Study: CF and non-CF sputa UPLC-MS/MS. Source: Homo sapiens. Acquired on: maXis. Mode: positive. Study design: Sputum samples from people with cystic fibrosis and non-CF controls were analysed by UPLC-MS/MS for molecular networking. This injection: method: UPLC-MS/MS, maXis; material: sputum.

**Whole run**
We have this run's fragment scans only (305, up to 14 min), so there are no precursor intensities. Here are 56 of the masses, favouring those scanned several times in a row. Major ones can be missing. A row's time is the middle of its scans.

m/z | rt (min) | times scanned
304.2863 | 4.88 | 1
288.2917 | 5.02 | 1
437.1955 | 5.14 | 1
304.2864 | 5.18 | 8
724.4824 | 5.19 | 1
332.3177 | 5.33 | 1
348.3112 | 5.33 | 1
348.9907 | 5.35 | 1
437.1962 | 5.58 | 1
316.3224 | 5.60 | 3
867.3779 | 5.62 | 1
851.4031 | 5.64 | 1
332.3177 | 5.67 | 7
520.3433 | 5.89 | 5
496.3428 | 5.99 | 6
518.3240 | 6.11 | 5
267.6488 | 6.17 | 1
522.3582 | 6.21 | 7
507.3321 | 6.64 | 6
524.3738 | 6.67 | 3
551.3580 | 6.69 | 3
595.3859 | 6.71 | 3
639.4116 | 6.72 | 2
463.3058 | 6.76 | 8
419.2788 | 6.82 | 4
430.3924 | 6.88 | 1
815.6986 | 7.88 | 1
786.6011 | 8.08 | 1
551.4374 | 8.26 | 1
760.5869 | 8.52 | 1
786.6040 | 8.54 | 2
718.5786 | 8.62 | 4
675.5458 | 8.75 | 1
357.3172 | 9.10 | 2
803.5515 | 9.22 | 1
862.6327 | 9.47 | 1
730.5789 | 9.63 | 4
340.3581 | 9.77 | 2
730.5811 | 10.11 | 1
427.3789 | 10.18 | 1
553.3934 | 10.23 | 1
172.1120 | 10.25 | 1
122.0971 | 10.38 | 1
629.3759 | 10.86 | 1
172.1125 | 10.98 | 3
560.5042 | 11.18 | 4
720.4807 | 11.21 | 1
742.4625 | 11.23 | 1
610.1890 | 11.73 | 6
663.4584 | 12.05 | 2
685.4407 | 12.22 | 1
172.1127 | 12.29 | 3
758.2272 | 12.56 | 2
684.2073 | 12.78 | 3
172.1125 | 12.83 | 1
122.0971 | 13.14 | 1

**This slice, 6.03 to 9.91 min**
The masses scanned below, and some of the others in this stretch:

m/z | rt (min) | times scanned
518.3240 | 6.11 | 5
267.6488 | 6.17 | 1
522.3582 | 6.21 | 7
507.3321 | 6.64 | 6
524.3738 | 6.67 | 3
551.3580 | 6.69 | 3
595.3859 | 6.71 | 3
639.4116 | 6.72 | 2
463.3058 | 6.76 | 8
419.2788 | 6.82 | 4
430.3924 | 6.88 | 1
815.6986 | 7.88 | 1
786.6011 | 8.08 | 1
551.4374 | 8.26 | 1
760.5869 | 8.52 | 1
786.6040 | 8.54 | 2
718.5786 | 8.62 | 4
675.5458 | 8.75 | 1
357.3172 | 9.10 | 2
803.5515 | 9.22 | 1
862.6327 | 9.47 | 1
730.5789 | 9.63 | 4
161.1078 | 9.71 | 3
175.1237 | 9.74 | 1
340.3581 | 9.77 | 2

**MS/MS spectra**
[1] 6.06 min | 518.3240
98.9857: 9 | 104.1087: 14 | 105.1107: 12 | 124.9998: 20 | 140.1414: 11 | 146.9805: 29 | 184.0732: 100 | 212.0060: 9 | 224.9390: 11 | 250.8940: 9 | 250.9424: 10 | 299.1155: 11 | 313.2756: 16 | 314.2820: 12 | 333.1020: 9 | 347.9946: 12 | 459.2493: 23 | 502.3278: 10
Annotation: Ion formula C24H50NNaO7P+; adduct and structure open. Another ion of the same compound would help confirm this. Estimated probability 0.98.
Peaks:
313.2756 C22H35N+•
459.2493 C21H41NaO7P+ (C3H9N lost)

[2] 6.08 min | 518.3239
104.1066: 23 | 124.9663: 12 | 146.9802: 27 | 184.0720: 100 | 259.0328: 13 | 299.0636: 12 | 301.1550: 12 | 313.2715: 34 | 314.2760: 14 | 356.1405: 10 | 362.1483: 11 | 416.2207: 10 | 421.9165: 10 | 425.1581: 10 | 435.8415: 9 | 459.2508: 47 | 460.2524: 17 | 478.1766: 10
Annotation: Ion formula probably C24H50NNaO7P+.

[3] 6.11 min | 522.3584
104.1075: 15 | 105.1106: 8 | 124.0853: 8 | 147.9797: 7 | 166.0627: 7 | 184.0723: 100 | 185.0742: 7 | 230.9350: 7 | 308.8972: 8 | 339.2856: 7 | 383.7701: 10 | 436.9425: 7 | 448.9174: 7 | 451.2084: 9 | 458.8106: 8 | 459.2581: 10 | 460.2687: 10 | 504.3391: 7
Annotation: Ion formula C26H53NO7P+; adduct and structure open. Estimated probability 0.95. Class: Glycerophospholipids.
Peaks:
104.1075 C5H14NO+
147.9797 C3H3NO4P+
166.0627 C5H13NO3P+

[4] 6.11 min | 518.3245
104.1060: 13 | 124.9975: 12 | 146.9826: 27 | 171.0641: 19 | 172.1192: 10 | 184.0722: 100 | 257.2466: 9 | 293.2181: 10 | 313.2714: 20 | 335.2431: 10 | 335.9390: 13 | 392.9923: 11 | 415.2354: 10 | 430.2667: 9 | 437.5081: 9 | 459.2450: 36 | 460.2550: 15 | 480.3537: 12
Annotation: Ion formula C24H50NNaO7P+; adduct and structure open. Another ion of the same compound would help confirm this.

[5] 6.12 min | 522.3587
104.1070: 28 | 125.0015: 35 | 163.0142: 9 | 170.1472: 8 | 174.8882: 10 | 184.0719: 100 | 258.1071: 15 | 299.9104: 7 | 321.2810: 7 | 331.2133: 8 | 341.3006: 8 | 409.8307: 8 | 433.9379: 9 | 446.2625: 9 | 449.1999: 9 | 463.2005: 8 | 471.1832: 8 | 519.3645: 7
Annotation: Ion formula C26H53NO7P+; adduct and structure open.

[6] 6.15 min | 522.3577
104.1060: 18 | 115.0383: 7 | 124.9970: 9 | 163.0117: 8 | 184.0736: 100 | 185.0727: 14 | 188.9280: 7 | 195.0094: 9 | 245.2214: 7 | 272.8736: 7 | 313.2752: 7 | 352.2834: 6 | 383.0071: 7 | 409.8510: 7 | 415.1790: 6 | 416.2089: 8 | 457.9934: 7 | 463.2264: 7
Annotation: Ion formula probably C26H53NO7P+. Estimated probability 0.86. Class: Glycerophospholipids.
Peaks:
115.0383 C5H7O3+
184.0736 C5H15NO4P+

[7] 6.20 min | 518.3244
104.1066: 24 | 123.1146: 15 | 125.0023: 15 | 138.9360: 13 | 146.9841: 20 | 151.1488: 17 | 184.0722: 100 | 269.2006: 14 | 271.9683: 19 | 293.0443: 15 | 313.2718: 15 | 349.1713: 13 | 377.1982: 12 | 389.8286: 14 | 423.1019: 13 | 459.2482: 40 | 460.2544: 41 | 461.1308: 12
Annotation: Ion formula C24H50NNaO7P+; adduct and structure open. Another ion of the same compound would help confirm this.

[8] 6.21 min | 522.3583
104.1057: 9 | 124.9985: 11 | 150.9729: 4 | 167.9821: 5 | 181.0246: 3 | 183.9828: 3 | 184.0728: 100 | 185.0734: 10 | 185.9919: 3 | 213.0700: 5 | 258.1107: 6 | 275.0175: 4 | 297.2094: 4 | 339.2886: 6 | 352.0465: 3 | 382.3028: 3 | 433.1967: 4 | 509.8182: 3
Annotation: Ion formula C26H53NO7P+; adduct and structure open. Estimated probability 1.00. Class: Glycerophospholipids.
Peaks:
184.0728 C5H15NO4P+
258.1107 C8H21NO6P+
339.2886 C21H39O3+

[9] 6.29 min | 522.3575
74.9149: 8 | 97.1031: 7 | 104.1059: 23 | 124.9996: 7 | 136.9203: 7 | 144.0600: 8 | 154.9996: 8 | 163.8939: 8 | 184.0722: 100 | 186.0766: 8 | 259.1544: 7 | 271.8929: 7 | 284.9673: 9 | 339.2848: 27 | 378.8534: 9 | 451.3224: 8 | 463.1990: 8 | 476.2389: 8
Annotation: Ion formula probably C26H53NO7P+. Estimated probability 0.88. Class: Glycerophospholipids.
Peaks:
124.9996 C2H6O4P+

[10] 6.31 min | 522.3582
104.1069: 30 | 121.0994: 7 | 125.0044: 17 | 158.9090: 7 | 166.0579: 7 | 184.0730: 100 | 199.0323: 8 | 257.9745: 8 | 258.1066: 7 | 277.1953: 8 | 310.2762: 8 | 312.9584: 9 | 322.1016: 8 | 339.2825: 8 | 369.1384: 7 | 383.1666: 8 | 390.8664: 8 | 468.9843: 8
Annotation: Ion formula C26H53NO7P+; adduct and structure open. Estimated probability 0.97. Class: Glycerophospholipids.
Peaks:
104.1069 C5H14NO+
184.0730 C5H15NO4P+
277.1953 C21H25+

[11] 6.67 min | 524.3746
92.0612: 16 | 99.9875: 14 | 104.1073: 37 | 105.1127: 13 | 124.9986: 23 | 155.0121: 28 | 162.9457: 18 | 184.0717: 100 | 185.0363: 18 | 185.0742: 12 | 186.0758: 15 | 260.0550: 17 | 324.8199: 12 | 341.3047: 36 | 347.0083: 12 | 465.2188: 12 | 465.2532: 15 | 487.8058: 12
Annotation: Ion formula probably C26H55NO7P+.

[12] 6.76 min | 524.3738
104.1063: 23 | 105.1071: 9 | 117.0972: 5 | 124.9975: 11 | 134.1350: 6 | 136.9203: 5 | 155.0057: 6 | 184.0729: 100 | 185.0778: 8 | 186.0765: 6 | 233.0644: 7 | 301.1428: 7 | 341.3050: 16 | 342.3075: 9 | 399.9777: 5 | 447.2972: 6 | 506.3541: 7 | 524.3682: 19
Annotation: Ion formula C26H55NO7P+; adduct and structure open. Estimated probability 0.98. Class: Glycerophospholipids.
Peaks:
104.1063 C5H14NO+
184.0729 C5H15NO4P+
341.3050 C21H41O3+
524.3682 C26H55NO7P+ precursor

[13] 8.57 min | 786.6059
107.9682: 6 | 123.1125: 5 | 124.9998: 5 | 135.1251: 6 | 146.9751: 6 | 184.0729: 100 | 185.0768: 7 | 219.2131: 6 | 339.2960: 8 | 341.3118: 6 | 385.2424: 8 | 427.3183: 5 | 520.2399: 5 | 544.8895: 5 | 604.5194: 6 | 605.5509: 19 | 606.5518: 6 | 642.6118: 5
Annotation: Ion formula probably C44H85NO8P+. Estimated probability 0.75. Class: Glycerophospholipids.
Peaks:
124.9998 C2H6O4P+
184.0729 C5H15NO4P+
427.3183 C21H48O6P+
605.5509 C39H73O4+

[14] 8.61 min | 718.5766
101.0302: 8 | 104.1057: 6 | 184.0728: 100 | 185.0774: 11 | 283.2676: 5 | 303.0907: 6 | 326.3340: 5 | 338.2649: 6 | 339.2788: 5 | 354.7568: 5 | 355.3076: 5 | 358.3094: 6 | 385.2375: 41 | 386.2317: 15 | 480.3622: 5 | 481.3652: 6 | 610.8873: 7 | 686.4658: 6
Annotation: Ion formula probably C40H81NO7P+. Estimated probability 0.58.
Peaks:
184.0728 C5H15NO4P+
358.3094 C24H40NO+
481.3652 C25H54O6P+

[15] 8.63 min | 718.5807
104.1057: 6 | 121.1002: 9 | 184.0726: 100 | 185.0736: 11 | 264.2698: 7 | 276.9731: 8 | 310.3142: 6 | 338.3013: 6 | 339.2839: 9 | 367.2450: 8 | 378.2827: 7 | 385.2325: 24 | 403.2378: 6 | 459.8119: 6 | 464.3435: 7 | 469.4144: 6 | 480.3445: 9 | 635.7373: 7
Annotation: Likely the lipid PC O-32:1 (C40H80NO7P, [M+H]+). Estimated probability 0.75.
Peaks:
121.1002 C9H13+
184.0726 C5H15NO4P+
480.3445 C24H51NO6P+

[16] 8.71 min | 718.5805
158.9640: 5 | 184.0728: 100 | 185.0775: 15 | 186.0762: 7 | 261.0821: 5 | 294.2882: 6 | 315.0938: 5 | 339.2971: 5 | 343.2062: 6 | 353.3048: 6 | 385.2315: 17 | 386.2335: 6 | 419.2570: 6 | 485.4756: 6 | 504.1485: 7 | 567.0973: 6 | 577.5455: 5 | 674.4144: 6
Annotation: Tentatively the lipid PC O-32:1 (C40H80NO7P, [M+H]+). Estimated probability 0.58.
Peaks:
184.0728 C5H15NO4P+
186.0762 C8H12NO4+
353.3048 C22H41O3+
419.2570 C21H40O6P+

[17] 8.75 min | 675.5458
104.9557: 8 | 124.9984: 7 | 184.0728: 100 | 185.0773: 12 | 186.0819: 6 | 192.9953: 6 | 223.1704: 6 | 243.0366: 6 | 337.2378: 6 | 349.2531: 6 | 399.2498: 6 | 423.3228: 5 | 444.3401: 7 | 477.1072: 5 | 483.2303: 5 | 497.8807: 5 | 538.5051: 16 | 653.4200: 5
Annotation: Likely the lipid SM 32:1;O2 (C37H75N2O6P, [M+H]+). Estimated probability 0.75.
Peaks:
124.9984 C4HN2O3+
184.0728 C5H15NO4P+
349.2531 C25H33O+
423.3228 C22H48O5P+

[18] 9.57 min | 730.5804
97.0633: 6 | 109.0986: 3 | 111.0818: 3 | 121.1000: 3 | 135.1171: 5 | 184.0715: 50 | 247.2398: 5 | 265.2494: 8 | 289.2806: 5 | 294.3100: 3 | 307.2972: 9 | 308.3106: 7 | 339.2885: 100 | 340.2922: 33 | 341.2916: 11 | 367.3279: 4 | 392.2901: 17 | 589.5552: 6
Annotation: Ion formula C41H81NO7P+; adduct and structure open.

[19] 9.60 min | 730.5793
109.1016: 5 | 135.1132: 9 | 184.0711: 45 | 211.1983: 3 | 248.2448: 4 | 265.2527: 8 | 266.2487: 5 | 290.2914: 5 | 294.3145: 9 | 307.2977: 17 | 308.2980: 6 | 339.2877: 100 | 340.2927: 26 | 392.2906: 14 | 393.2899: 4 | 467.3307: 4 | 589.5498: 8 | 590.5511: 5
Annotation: Ion formula C41H81NO7P+; adduct and structure open.

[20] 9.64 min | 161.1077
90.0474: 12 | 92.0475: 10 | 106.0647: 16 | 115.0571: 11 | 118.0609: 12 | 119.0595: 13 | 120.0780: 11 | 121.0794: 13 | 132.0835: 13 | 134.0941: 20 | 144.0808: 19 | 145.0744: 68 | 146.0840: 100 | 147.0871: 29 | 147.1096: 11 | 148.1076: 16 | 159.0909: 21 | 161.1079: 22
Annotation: C10H13N2+; most likely C10H12N2 as [M+H]+. No structure assigned.

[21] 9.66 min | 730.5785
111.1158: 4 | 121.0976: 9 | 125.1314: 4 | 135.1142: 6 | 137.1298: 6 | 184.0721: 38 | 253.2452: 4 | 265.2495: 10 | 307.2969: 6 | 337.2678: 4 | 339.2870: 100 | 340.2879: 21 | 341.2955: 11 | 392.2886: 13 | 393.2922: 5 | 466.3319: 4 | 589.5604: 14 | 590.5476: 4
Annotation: Ion formula C41H81NO7P+; adduct and structure open.

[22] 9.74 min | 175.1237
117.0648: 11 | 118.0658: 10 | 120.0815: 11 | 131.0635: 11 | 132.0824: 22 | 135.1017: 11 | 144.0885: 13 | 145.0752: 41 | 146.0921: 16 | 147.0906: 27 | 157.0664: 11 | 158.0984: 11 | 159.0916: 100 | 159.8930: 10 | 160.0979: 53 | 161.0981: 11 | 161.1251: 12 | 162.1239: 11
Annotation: C11H15N2+; most likely C11H14N2 as [M+H]+. No structure assigned.

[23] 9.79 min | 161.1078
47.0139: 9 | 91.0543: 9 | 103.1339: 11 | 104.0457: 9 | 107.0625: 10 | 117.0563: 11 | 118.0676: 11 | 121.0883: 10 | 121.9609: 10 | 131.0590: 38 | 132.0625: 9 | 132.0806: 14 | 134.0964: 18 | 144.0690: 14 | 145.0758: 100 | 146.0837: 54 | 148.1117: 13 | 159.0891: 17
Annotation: C10H13N2+; most likely C10H12N2 as [M+H]+. No structure assigned. Estimated probability 0.88.
Peaks:
91.0543 C7H7+ (C3H6N2 lost)
132.0806 C9H10N+ (CH3N lost)
134.0964 C9H12N+ (HCN lost)
145.0758 C9H9N2+ (CH4 lost)
146.0837 C9H10N2+•

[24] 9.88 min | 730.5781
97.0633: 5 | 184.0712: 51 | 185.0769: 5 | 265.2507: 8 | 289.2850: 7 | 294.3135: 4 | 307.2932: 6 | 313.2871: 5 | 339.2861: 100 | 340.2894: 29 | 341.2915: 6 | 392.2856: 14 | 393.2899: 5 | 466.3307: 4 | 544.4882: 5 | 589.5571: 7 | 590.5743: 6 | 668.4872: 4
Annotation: Ion formula C41H81NO7P+; adduct and structure open.

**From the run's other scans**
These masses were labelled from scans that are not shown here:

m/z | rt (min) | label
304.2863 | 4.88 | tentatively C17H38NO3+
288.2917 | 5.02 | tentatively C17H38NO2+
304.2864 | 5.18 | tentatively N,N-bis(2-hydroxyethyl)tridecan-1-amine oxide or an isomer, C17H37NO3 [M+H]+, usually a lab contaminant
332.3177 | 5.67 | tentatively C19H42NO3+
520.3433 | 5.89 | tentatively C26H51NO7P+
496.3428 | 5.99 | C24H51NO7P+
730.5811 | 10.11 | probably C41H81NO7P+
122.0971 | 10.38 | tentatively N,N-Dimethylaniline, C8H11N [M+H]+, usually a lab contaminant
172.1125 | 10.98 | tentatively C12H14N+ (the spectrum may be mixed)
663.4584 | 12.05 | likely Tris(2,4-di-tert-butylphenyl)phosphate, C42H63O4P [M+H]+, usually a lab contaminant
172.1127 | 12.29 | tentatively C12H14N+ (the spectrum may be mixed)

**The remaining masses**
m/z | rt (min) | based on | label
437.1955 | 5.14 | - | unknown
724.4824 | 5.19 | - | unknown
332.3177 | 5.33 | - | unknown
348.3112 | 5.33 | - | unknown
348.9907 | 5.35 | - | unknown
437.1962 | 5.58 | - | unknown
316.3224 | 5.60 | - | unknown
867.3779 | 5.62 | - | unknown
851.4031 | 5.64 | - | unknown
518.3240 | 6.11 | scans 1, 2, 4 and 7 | probably C24H50NNaO7P+
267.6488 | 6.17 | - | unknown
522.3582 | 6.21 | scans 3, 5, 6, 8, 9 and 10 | C26H53NO7P+
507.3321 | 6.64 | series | probably an ethoxylated polymer, one of a series 44.026 Da apart in neutral mass
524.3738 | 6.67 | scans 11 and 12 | tentatively C26H55NO7P+
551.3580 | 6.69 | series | probably an ethoxylated polymer, one of a series 44.026 Da apart in neutral mass
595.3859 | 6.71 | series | probably an ethoxylated polymer, one of a series 44.026 Da apart in neutral mass
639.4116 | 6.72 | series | probably an ethoxylated polymer, one of a series 44.026 Da apart in neutral mass
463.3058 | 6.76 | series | probably an ethoxylated polymer, one of a series 44.026 Da apart in neutral mass
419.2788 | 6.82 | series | probably an ethoxylated polymer, one of a series 44.026 Da apart in neutral mass
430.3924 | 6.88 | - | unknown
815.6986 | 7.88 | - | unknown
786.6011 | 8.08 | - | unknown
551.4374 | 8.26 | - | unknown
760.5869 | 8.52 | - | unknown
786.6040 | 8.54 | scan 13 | tentatively C44H85NO8P+
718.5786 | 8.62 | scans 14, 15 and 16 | likely PC O-32:1, C40H80NO7P [M+H]+
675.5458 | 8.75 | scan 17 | likely SM 32:1;O2, C37H75N2O6P [M+H]+
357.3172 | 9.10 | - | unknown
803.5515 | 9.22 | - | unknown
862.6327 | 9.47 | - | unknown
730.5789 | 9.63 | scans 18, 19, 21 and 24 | probably C41H81NO7P+
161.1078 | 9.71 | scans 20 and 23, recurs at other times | probably C10H12N2 [M+H]+ (perhaps background, or a peak's tail)
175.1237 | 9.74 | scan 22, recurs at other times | probably C11H14N2 [M+H]+ (perhaps background, or a peak's tail)
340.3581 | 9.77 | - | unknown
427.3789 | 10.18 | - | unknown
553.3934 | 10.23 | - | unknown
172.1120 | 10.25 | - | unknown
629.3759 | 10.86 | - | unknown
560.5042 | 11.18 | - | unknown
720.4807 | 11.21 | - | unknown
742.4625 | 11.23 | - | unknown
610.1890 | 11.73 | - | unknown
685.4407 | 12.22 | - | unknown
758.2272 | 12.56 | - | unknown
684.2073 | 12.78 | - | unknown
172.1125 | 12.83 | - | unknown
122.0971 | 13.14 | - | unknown